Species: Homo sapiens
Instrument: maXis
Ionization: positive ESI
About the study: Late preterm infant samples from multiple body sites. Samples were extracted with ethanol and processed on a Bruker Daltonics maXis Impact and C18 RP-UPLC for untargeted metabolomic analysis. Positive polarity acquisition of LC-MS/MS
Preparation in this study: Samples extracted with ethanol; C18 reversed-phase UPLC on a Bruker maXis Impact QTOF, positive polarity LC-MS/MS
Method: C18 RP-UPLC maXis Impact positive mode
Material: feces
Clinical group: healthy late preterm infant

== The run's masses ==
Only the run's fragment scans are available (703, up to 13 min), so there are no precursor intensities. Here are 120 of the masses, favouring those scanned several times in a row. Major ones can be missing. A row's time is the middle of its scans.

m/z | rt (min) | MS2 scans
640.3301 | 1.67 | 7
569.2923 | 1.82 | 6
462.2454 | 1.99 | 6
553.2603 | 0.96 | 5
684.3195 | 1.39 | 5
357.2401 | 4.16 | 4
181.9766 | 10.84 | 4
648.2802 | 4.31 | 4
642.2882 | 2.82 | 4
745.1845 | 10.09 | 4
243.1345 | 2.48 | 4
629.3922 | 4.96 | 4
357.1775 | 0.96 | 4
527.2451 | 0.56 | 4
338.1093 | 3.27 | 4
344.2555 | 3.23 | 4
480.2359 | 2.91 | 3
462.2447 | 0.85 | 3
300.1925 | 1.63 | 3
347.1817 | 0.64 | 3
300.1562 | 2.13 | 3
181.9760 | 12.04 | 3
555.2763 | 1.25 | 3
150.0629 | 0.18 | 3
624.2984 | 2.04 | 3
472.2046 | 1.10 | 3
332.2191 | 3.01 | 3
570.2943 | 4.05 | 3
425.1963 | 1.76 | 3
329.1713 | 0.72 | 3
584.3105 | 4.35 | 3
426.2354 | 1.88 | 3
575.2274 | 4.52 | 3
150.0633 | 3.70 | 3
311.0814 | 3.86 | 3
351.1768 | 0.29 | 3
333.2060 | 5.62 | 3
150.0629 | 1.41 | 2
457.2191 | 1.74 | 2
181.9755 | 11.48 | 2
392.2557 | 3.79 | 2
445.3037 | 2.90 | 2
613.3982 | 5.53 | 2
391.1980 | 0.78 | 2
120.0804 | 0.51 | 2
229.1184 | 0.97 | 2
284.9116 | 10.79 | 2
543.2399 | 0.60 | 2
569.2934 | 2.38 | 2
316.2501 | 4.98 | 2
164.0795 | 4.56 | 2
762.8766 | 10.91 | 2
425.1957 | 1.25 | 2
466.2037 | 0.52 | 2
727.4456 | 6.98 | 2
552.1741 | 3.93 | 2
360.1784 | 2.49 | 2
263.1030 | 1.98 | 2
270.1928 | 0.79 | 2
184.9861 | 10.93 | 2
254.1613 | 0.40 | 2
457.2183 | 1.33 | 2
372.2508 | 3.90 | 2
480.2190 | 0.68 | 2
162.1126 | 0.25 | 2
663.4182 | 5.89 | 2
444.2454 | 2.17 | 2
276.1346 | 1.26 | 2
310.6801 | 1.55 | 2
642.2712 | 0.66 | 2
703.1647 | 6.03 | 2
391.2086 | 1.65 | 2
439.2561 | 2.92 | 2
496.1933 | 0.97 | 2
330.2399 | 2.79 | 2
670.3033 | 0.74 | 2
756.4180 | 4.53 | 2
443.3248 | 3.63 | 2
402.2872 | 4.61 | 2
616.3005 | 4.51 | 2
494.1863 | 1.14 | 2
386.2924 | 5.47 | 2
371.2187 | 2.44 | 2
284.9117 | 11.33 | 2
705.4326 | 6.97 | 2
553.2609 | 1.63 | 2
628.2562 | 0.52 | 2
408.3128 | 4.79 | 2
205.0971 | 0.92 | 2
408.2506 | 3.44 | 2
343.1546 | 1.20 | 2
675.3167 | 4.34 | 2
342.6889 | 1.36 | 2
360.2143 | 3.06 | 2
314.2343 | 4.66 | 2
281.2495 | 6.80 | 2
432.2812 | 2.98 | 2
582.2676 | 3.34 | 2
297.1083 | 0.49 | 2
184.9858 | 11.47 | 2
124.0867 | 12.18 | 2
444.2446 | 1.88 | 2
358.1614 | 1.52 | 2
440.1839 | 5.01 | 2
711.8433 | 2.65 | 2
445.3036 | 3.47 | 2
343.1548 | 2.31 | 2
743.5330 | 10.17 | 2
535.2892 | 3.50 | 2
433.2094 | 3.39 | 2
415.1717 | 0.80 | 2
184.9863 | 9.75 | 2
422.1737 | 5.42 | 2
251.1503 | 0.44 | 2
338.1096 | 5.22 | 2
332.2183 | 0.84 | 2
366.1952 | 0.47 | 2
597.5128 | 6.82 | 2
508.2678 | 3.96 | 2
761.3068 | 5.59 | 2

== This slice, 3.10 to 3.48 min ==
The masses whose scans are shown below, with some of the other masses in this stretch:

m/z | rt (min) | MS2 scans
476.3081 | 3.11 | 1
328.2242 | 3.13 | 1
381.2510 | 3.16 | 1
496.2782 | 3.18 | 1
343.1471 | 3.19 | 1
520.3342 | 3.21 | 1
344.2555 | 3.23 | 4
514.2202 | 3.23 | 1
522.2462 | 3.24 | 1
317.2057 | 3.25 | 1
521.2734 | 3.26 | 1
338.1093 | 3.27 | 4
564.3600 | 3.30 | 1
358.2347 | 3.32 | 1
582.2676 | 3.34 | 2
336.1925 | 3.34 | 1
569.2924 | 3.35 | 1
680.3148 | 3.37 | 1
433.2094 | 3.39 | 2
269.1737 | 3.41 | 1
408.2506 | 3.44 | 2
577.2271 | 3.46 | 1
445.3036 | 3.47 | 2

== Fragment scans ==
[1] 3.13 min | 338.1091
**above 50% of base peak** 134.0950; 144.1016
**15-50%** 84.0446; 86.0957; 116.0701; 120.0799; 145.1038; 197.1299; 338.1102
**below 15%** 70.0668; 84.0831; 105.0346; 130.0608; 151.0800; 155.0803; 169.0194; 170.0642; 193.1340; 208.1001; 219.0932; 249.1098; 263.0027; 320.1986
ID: Fragments with one fitting formula: 116.0701 C5H10NO2+, 86.0957 C5H12N+, 70.0668 C4H8N+. Commonly read as 86.0957 (leucine or isoleucine immonium), though other structures fit.

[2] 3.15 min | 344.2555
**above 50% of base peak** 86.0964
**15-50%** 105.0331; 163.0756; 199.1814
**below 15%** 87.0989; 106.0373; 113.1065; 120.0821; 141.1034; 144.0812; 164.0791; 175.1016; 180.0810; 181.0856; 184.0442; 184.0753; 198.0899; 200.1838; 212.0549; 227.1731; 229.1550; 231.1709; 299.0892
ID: Likely formula C17H33N3O4 ([M+H]+, ion C17H34N3O4+). Confidence 0.95.
Peak formulas, by exact mass: m/z 86.0964 C5H12N+ | m/z 105.0331 C7H5O+ | m/z 113.1065 C6H13N2+ | m/z 141.1034 C7H13N2O+ | m/z 144.0812 C10H10N+ | m/z 163.0756 C10H11O2+ | m/z 180.0810 C13H10N+ | m/z 199.1814 C11H23N2O+ | m/z 229.1550 C11H21N2O3+ | m/z 231.1709 C11H23N2O3+
Ranked candidates for C17H33N3O4 [M+H]+: Leu-Leu-Val, CC(C)CC(N)C(=O)NC(CC(C)C)C(=O)NC(C(=O)O)C(C)C, p=6% | Ile-Leu-Val, CCC(C)C(N)C(=O)NC(CC(C)C)C(=O)NC(C(=O)O)C(C)C, p=3% | Leu-Ile-Val, CCC(C)C(NC(=O)C(N)CC(C)C)C(=O)NC(C(=O)O)C(C)C, p=3% | not listed, p=88%

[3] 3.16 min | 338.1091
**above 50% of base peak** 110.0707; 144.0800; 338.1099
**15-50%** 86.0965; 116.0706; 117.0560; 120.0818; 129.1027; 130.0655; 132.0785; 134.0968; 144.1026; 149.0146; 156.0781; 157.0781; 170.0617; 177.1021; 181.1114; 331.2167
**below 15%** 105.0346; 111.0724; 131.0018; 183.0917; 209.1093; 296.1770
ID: Fragments with one fitting formula: 116.0706 C5H10NO2+, 86.0965 C5H12N+. Commonly read as 86.0965 (leucine or isoleucine immonium), though other structures fit.

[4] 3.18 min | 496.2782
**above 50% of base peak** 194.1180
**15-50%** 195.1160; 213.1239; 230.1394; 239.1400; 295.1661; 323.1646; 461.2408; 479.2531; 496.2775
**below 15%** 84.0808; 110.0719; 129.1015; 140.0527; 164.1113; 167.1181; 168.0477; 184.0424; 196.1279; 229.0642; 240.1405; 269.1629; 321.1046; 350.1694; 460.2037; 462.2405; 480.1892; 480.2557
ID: Losses from the precursor: NH3 to 479.2531, H2O + NH3 to 461.2408. Fragments with one fitting formula: 84.0808 C5H10N+.

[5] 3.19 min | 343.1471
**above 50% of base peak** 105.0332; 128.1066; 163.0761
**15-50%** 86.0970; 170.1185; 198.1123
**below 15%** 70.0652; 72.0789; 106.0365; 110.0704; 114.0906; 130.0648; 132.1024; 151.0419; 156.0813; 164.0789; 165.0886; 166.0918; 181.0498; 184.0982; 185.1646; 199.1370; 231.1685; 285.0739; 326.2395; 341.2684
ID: Fragments with one fitting formula: 86.0970 C5H12N+, 70.0652 C4H8N+. Commonly read as 86.0970 (leucine or isoleucine immonium), though other structures fit.

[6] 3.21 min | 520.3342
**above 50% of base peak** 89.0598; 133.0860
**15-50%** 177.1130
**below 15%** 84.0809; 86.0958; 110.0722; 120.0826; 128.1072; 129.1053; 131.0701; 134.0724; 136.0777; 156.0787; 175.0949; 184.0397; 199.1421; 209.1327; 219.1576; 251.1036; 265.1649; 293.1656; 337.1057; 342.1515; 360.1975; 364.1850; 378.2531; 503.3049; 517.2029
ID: [M+NH4]+ of C22H46O12, probably undecaethylene glycol, OCCOCCOCCOCCOCCOCCOCCOCCOCCOCCOCCO. Confidence 0.73.
Peak formulas, by exact mass: m/z 89.0598 C4H9O2+ (*CCOCCO) | m/z 131.0701 C6H11O3+ | m/z 133.0860 C6H13O3+ (*CCOCCOCCO) | m/z 175.0949 C8H15O4+ | m/z 177.1130 C8H17O4+ (*CCOCCOCCOCCO) | m/z 184.0397 C11H6NO2+ | m/z 209.1327 C16H17+ | m/z 219.1576 C11H23O4+ | m/z 265.1649 C12H25O6+ (*CCOCCOCCOCCOCCOCCO) | m/z 503.3049 C22H47O12+
Ranked candidates for C22H46O12 [M+NH4]+: undecaethylene glycol, OCCOCCOCCOCCOCCOCCOCCOCCOCCOCCOCCO, p=73% | not listed, p=27%

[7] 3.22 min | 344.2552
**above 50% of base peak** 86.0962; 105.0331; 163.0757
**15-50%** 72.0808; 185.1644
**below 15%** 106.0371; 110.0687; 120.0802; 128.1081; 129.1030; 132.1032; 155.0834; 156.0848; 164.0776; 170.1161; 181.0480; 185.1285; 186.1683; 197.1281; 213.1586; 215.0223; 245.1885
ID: Likely formula C17H33N3O4 ([M+H]+, ion C17H34N3O4+). A better scan would help confirm this. Confidence 0.93.
Peak formulas, by exact mass: m/z 72.0808 C4H10N+ | m/z 86.0962 C5H12N+ | m/z 105.0331 C7H5O+ | m/z 120.0802 C8H10N+ | m/z 128.1081 C7H14NO+ | m/z 129.1030 C6H13N2O+ | m/z 132.1032 C6H14NO2+ | m/z 155.0834 C7H11N2O2+ | m/z 163.0757 C10H11O2+ | m/z 170.1161 C9H16NO2+ | m/z 185.1285 C9H17N2O2+ | m/z 185.1644 C10H21N2O+ | m/z 197.1281 C10H17N2O2+ | m/z 213.1586 C11H21N2O2+
Ranked candidates for C17H33N3O4 [M+H]+: Leu-Leu-Val, CC(C)CC(N)C(=O)NC(CC(C)C)C(=O)NC(C(=O)O)C(C)C, p=5% | Ile-Leu-Val, CCC(C)C(N)C(=O)NC(CC(C)C)C(=O)NC(C(=O)O)C(C)C, p=3% | Leu-Ile-Val, CCC(C)C(NC(=O)C(N)CC(C)C)C(=O)NC(C(=O)O)C(C)C, p=3% | not listed, p=89%

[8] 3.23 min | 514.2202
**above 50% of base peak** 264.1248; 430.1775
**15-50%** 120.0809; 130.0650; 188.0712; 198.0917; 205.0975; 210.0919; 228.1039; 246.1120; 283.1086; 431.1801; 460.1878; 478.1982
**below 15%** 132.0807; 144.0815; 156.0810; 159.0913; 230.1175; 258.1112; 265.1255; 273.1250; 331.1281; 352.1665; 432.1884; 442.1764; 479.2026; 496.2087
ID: Likely formula C26H31N3O8 ([M+H]+, ion C26H32N3O8+). Confidence 0.97. Likely class: Carboxylic acids and derivatives.
Peak formulas, by exact mass: m/z 120.0809 C8H10N+ | m/z 130.0650 C9H8N+ | m/z 132.0807 C9H10N+ | m/z 144.0815 C10H10N+ | m/z 156.0810 C11H10N+ | m/z 159.0913 C10H11N2+ | m/z 188.0712 C11H10NO2+ | m/z 198.0917 C13H12NO+ | m/z 205.0975 C11H13N2O2+ | m/z 210.0919 C14H12NO+ | m/z 228.1039 C14H14NO2+ | m/z 230.1175 C14H16NO2+ | m/z 246.1120 C14H16NO3+ | m/z 264.1248 C14H18NO4+ | m/z 283.1086 C16H15N2O3+ | m/z 331.1281 C17H19N2O5+ | m/z 352.1665 C20H22N3O3+ | m/z 430.1775 C25H24N3O4+ | m/z 442.1764 C26H24N3O4+ | m/z 460.1878 C26H26N3O5+ | m/z 478.1982 C26H28N3O6+ | m/z 496.2087 C26H30N3O7+
Ranked candidates for C26H31N3O8 [M+H]+: O=C(O)C(Cc1c[nH]c2ccccc12)NC(=O)C(Cc1ccccc1)NCC(=O)C(O)C(O)C(O)CO (in silico), p=15% | not listed, p=85%

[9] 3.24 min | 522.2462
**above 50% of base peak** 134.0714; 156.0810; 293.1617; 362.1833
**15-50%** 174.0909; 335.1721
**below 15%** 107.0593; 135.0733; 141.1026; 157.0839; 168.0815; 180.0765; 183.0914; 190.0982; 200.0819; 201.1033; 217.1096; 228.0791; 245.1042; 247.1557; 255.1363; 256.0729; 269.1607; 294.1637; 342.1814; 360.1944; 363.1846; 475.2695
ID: Losses from the precursor: C6H10O5 to 360.1944, C6H12O6 to 342.1814.

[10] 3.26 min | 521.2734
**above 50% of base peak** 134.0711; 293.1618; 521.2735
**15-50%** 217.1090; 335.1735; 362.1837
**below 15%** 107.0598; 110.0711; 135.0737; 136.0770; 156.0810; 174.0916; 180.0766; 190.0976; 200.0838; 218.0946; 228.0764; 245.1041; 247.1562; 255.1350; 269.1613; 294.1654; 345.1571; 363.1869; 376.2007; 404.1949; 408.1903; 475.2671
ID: Formula candidates: C23H41N2O11+, score 0.39.

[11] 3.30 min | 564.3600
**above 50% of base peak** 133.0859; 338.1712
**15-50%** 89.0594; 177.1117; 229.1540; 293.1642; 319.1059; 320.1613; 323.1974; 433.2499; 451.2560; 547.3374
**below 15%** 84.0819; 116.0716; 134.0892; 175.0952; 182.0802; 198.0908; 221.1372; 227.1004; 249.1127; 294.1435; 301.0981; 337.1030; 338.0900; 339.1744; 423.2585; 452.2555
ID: Tentative composition C24H54NO13+. Confidence 0.58.
Peak formulas, by exact mass: m/z 89.0594 C4H9O2+ | m/z 133.0859 C6H13O3+ | m/z 175.0952 C8H15O4+ | m/z 177.1117 C8H17O4+ | m/z 182.0802 C9H12NO3+ | m/z 198.0908 C13H12NO+ | m/z 221.1372 C10H21O5+ | m/z 249.1127 C14H17O4+ | m/z 338.0900 C8H20NO13+ | m/z 451.2560 C21H39O10+ | m/z 547.3374 C24H51O13+

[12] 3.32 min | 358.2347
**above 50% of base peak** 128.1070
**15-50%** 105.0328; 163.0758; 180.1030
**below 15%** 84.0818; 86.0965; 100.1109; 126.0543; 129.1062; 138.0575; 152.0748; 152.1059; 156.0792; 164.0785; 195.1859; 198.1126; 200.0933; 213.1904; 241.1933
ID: Tentative composition C17H32N3O5+. The call may need more than this one scan. Confidence 0.60.
Peak formulas, by exact mass: m/z 84.0818 C5H10N+ | m/z 86.0965 C5H12N+ | m/z 105.0328 C7H5O+ | m/z 128.1070 C7H14NO+ | m/z 152.1059 C9H14NO+ | m/z 163.0758 C10H11O2+ | m/z 180.1030 C10H14NO2+ | m/z 198.1126 C10H16NO3+ | m/z 241.1933 C13H25N2O2+

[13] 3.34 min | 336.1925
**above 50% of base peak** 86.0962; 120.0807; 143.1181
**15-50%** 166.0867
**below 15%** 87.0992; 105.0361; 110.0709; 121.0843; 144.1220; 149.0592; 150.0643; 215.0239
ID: Likely formula C17H25N3O4 ([M+H]+, ion C17H26N3O4+). Confidence 0.97.
Peak formulas, by exact mass: m/z 86.0962 C5H12N+ | m/z 120.0807 C8H10N+ | m/z 143.1181 C7H15N2O+ | m/z 149.0592 C9H9O2+ | m/z 166.0867 C9H12NO2+
Ranked candidates for C17H25N3O4 [M+H]+: Gly-Ile-Phe, CCC(C)C(NC(=O)CN)C(=O)NC(Cc1ccccc1)C(=O)O, p=22% | Gly-Leu-Phe, CC(C)CC(NC(=O)CN)C(=O)NC(Cc1ccccc1)C(=O)O, p=19% | not listed, p=59%

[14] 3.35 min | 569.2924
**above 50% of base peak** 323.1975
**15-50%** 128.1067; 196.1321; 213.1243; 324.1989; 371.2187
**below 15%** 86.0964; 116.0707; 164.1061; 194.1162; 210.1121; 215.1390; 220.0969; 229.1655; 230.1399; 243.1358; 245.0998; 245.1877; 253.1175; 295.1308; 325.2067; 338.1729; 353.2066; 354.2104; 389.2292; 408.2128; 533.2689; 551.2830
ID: Losses from the precursor: 2 H2O to 533.2689. Fragments with one fitting formula: 116.0707 C5H10NO2+, 86.0964 C5H12N+.

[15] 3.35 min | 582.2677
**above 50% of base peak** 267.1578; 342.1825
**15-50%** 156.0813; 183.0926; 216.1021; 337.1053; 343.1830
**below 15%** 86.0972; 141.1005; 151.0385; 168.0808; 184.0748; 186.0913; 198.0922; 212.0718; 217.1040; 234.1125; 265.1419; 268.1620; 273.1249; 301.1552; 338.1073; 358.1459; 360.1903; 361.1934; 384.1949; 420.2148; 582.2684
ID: Losses from the precursor: C6H10O5 to 420.2148. Fragments with one fitting formula: 86.0972 C5H12N+.

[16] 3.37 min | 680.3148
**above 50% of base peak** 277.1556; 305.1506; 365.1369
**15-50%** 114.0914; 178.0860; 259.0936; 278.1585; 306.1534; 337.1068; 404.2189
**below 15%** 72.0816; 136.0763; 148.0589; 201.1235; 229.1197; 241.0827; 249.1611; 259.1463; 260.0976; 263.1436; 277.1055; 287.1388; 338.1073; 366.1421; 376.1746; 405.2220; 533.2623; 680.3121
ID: Likely formula C31H45N5O12 ([M+H]+, ion C31H46N5O12+). Confidence 0.96. Likely class: Polypeptides.
Peak formulas, by exact mass: m/z 72.0816 C4H10N+ | m/z 114.0914 C6H12NO+ | m/z 136.0763 C8H10NO+ | m/z 178.0860 C10H12NO2+ | m/z 201.1235 C9H17N2O3+ | m/z 229.1197 C10H17N2O4+ | m/z 241.0827 C10H13N2O5+ | m/z 249.1611 C14H21N2O2+ | m/z 259.0936 C10H15N2O6+ | m/z 263.1436 C19H19O+ | m/z 277.1556 C15H21N2O3+ | m/z 287.1388 C16H19N2O3+ | m/z 305.1506 C16H21N2O4+ | m/z 680.3121 precursor
Ranked candidates for C31H45N5O12 [M+H]+: CC(=O)NC(C(=O)NC(Cc1ccc(O)cc1)C(=O)NC(C(=O)NC(CCC(=O)O)C(=O)NC(CCC(=O)O)C(=O)O)C(C)C)C(C)C (in silico), p=14% | not listed, p=86%

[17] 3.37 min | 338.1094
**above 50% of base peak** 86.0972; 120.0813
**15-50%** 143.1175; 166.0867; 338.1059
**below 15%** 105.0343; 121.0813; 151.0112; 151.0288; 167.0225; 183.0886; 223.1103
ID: Fragments with one fitting formula: 120.0813 C8H10N+, 86.0972 C5H12N+. Commonly read as 120.0813 (phenylalanine immonium), 86.0972 (leucine or isoleucine immonium), though other structures fit.

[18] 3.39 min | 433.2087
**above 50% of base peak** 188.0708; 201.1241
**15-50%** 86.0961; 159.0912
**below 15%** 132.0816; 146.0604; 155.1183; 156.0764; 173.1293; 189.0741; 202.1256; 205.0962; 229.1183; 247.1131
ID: Tentatively CCC(C)C(N)C(=O)NC(CC(=O)O)C(=O)NC(Cc1c[nH]c2ccccc12)C(=O)O or a related isomer (C21H28N4O6, [M+H]+). Confidence 0.60. Likely class: Polypeptides.
Peak formulas, by exact mass: m/z 86.0961 C5H12N+ | m/z 132.0816 C9H10N+ | m/z 146.0604 C9H8NO+ | m/z 155.1183 C8H15N2O+ | m/z 159.0912 C10H11N2+ | m/z 188.0708 C11H10NO2+ | m/z 201.1241 C9H17N2O3+ | m/z 205.0962 C11H13N2O2+

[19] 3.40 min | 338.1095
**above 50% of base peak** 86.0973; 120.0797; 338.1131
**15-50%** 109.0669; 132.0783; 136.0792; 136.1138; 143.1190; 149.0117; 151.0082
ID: Fragments with one fitting formula: 136.1138 C9H14N+, 86.0973 C5H12N+. Commonly read as 86.0973 (leucine or isoleucine immonium), though other structures fit.

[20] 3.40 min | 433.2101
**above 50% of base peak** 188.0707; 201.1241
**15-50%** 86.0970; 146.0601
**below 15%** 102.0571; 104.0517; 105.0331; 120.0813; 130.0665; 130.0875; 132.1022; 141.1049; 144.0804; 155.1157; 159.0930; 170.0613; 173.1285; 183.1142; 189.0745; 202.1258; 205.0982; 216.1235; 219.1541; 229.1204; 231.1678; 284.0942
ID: Tentatively CCC(C)C(N)C(=O)NC(CC(=O)O)C(=O)NC(Cc1c[nH]c2ccccc12)C(=O)O or a related isomer (C21H28N4O6, [M+H]+). Confidence 0.51.
Peak formulas, by exact mass: m/z 86.0970 C5H12N+ | m/z 120.0813 C8H10N+ | m/z 130.0665 C9H8N+ | m/z 130.0875 C6H12NO2+ | m/z 132.1022 C6H14NO2+ | m/z 144.0804 C10H10N+ | m/z 146.0601 C9H8NO+ | m/z 159.0930 C10H11N2+ | m/z 170.0613 C11H8NO+ | m/z 173.1285 C8H17N2O2+ | m/z 183.1142 C9H15N2O2+ | m/z 188.0707 C11H10NO2+ | m/z 201.1241 C9H17N2O3+ | m/z 205.0982 C11H13N2O2+ | m/z 216.1235 C10H18NO4+

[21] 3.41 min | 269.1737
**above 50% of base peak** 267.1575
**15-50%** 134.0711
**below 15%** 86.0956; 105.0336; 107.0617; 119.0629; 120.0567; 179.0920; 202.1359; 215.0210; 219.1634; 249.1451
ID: Formula candidates: C15H25O4+, score 0.13. Fragments with one fitting formula: 86.0956 C5H12N+.

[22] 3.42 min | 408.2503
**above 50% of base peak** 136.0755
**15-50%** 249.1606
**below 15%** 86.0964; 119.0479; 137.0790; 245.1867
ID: Tentatively Tyr-Leu-Ile, CCC(C)C(NC(=O)C(CC(C)C)NC(=O)C(N)Cc1ccc(O)cc1)C(=O)O or a related isomer (C21H33N3O5, [M+H]+). Confidence 0.52.
Peak formulas, by exact mass: m/z 86.0964 C5H12N+ | m/z 136.0755 C8H10NO+ | m/z 245.1867 C12H25N2O3+ | m/z 249.1606 C14H21N2O2+
Ranked candidates for C21H33N3O5 [M+H]+: Tyr-Leu-Leu, CC(C)CC(NC(=O)C(CC(C)C)NC(=O)C(N)Cc1ccc(O)cc1)C(=O)O, p=4% | Tyr-Leu-Ile, CCC(C)C(NC(=O)C(CC(C)C)NC(=O)C(N)Cc1ccc(O)cc1)C(=O)O, p=4% | Neurotensin 11-13, CCC(C)C(NC(=O)C(N)Cc1ccc(O)cc1)C(=O)NC(CC(C)C)C(=O)O, p=3% | Leu-Tyr-Ile, CCC(C)C(NC(=O)C(Cc1ccc(O)cc1)NC(=O)C(N)CC(C)C)C(=O)O, p=3% | not listed, p=86%

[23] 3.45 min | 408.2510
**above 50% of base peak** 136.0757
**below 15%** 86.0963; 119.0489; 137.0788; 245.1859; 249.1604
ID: Tentatively Tyr-Leu-Ile, CCC(C)C(NC(=O)C(CC(C)C)NC(=O)C(N)Cc1ccc(O)cc1)C(=O)O or a related isomer (C21H33N3O5, [M+H]+). Confidence 0.52.
Peak formulas, by exact mass: m/z 86.0963 C5H12N+ | m/z 136.0757 C8H10NO+ | m/z 245.1859 C12H25N2O3+ | m/z 249.1604 C14H21N2O2+
Ranked candidates for C21H33N3O5 [M+H]+: Tyr-Leu-Leu, CC(C)CC(NC(=O)C(CC(C)C)NC(=O)C(N)Cc1ccc(O)cc1)C(=O)O, p=4% | Tyr-Leu-Ile, CCC(C)C(NC(=O)C(CC(C)C)NC(=O)C(N)Cc1ccc(O)cc1)C(=O)O, p=4% | Neurotensin 11-13, CCC(C)C(NC(=O)C(N)Cc1ccc(O)cc1)C(=O)NC(CC(C)C)C(=O)O, p=3% | Leu-Tyr-Ile, CCC(C)C(NC(=O)C(Cc1ccc(O)cc1)NC(=O)C(N)CC(C)C)C(=O)O, p=3% | not listed, p=86%

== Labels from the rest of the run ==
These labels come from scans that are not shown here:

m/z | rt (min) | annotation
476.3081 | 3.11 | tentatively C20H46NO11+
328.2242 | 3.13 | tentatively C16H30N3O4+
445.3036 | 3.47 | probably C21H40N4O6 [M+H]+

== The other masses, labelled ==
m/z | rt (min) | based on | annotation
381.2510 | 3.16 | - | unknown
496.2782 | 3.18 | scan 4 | unknown
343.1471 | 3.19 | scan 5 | unknown
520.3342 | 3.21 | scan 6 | likely undecaethylene glycol, C22H46O12 [M+NH4]+, usually a lab contaminant
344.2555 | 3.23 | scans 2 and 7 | probably C17H33N3O4 [M+H]+
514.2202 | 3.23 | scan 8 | probably C26H31N3O8 [M+H]+
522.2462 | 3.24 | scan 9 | unknown
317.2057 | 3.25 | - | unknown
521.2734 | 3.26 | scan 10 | unknown
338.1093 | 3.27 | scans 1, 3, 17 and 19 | unknown
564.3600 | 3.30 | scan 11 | tentatively C24H54NO13+
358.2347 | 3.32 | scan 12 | tentatively C17H32N3O5+
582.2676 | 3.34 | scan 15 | unknown
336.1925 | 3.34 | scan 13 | probably C17H25N3O4 [M+H]+
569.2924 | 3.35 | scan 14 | unknown
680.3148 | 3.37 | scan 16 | probably C31H45N5O12 [M+H]+
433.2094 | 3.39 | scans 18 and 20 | tentatively CCC(C)C(N)C(=O)NC(CC(=O)O)C(=O)NC(Cc1c[nH]c2ccccc12)C(=O)O or an isomer, C21H28N4O6 [M+H]+
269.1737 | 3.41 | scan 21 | unknown
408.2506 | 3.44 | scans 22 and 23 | tentatively Tyr-Leu-Ile or an isomer, C21H33N3O5 [M+H]+
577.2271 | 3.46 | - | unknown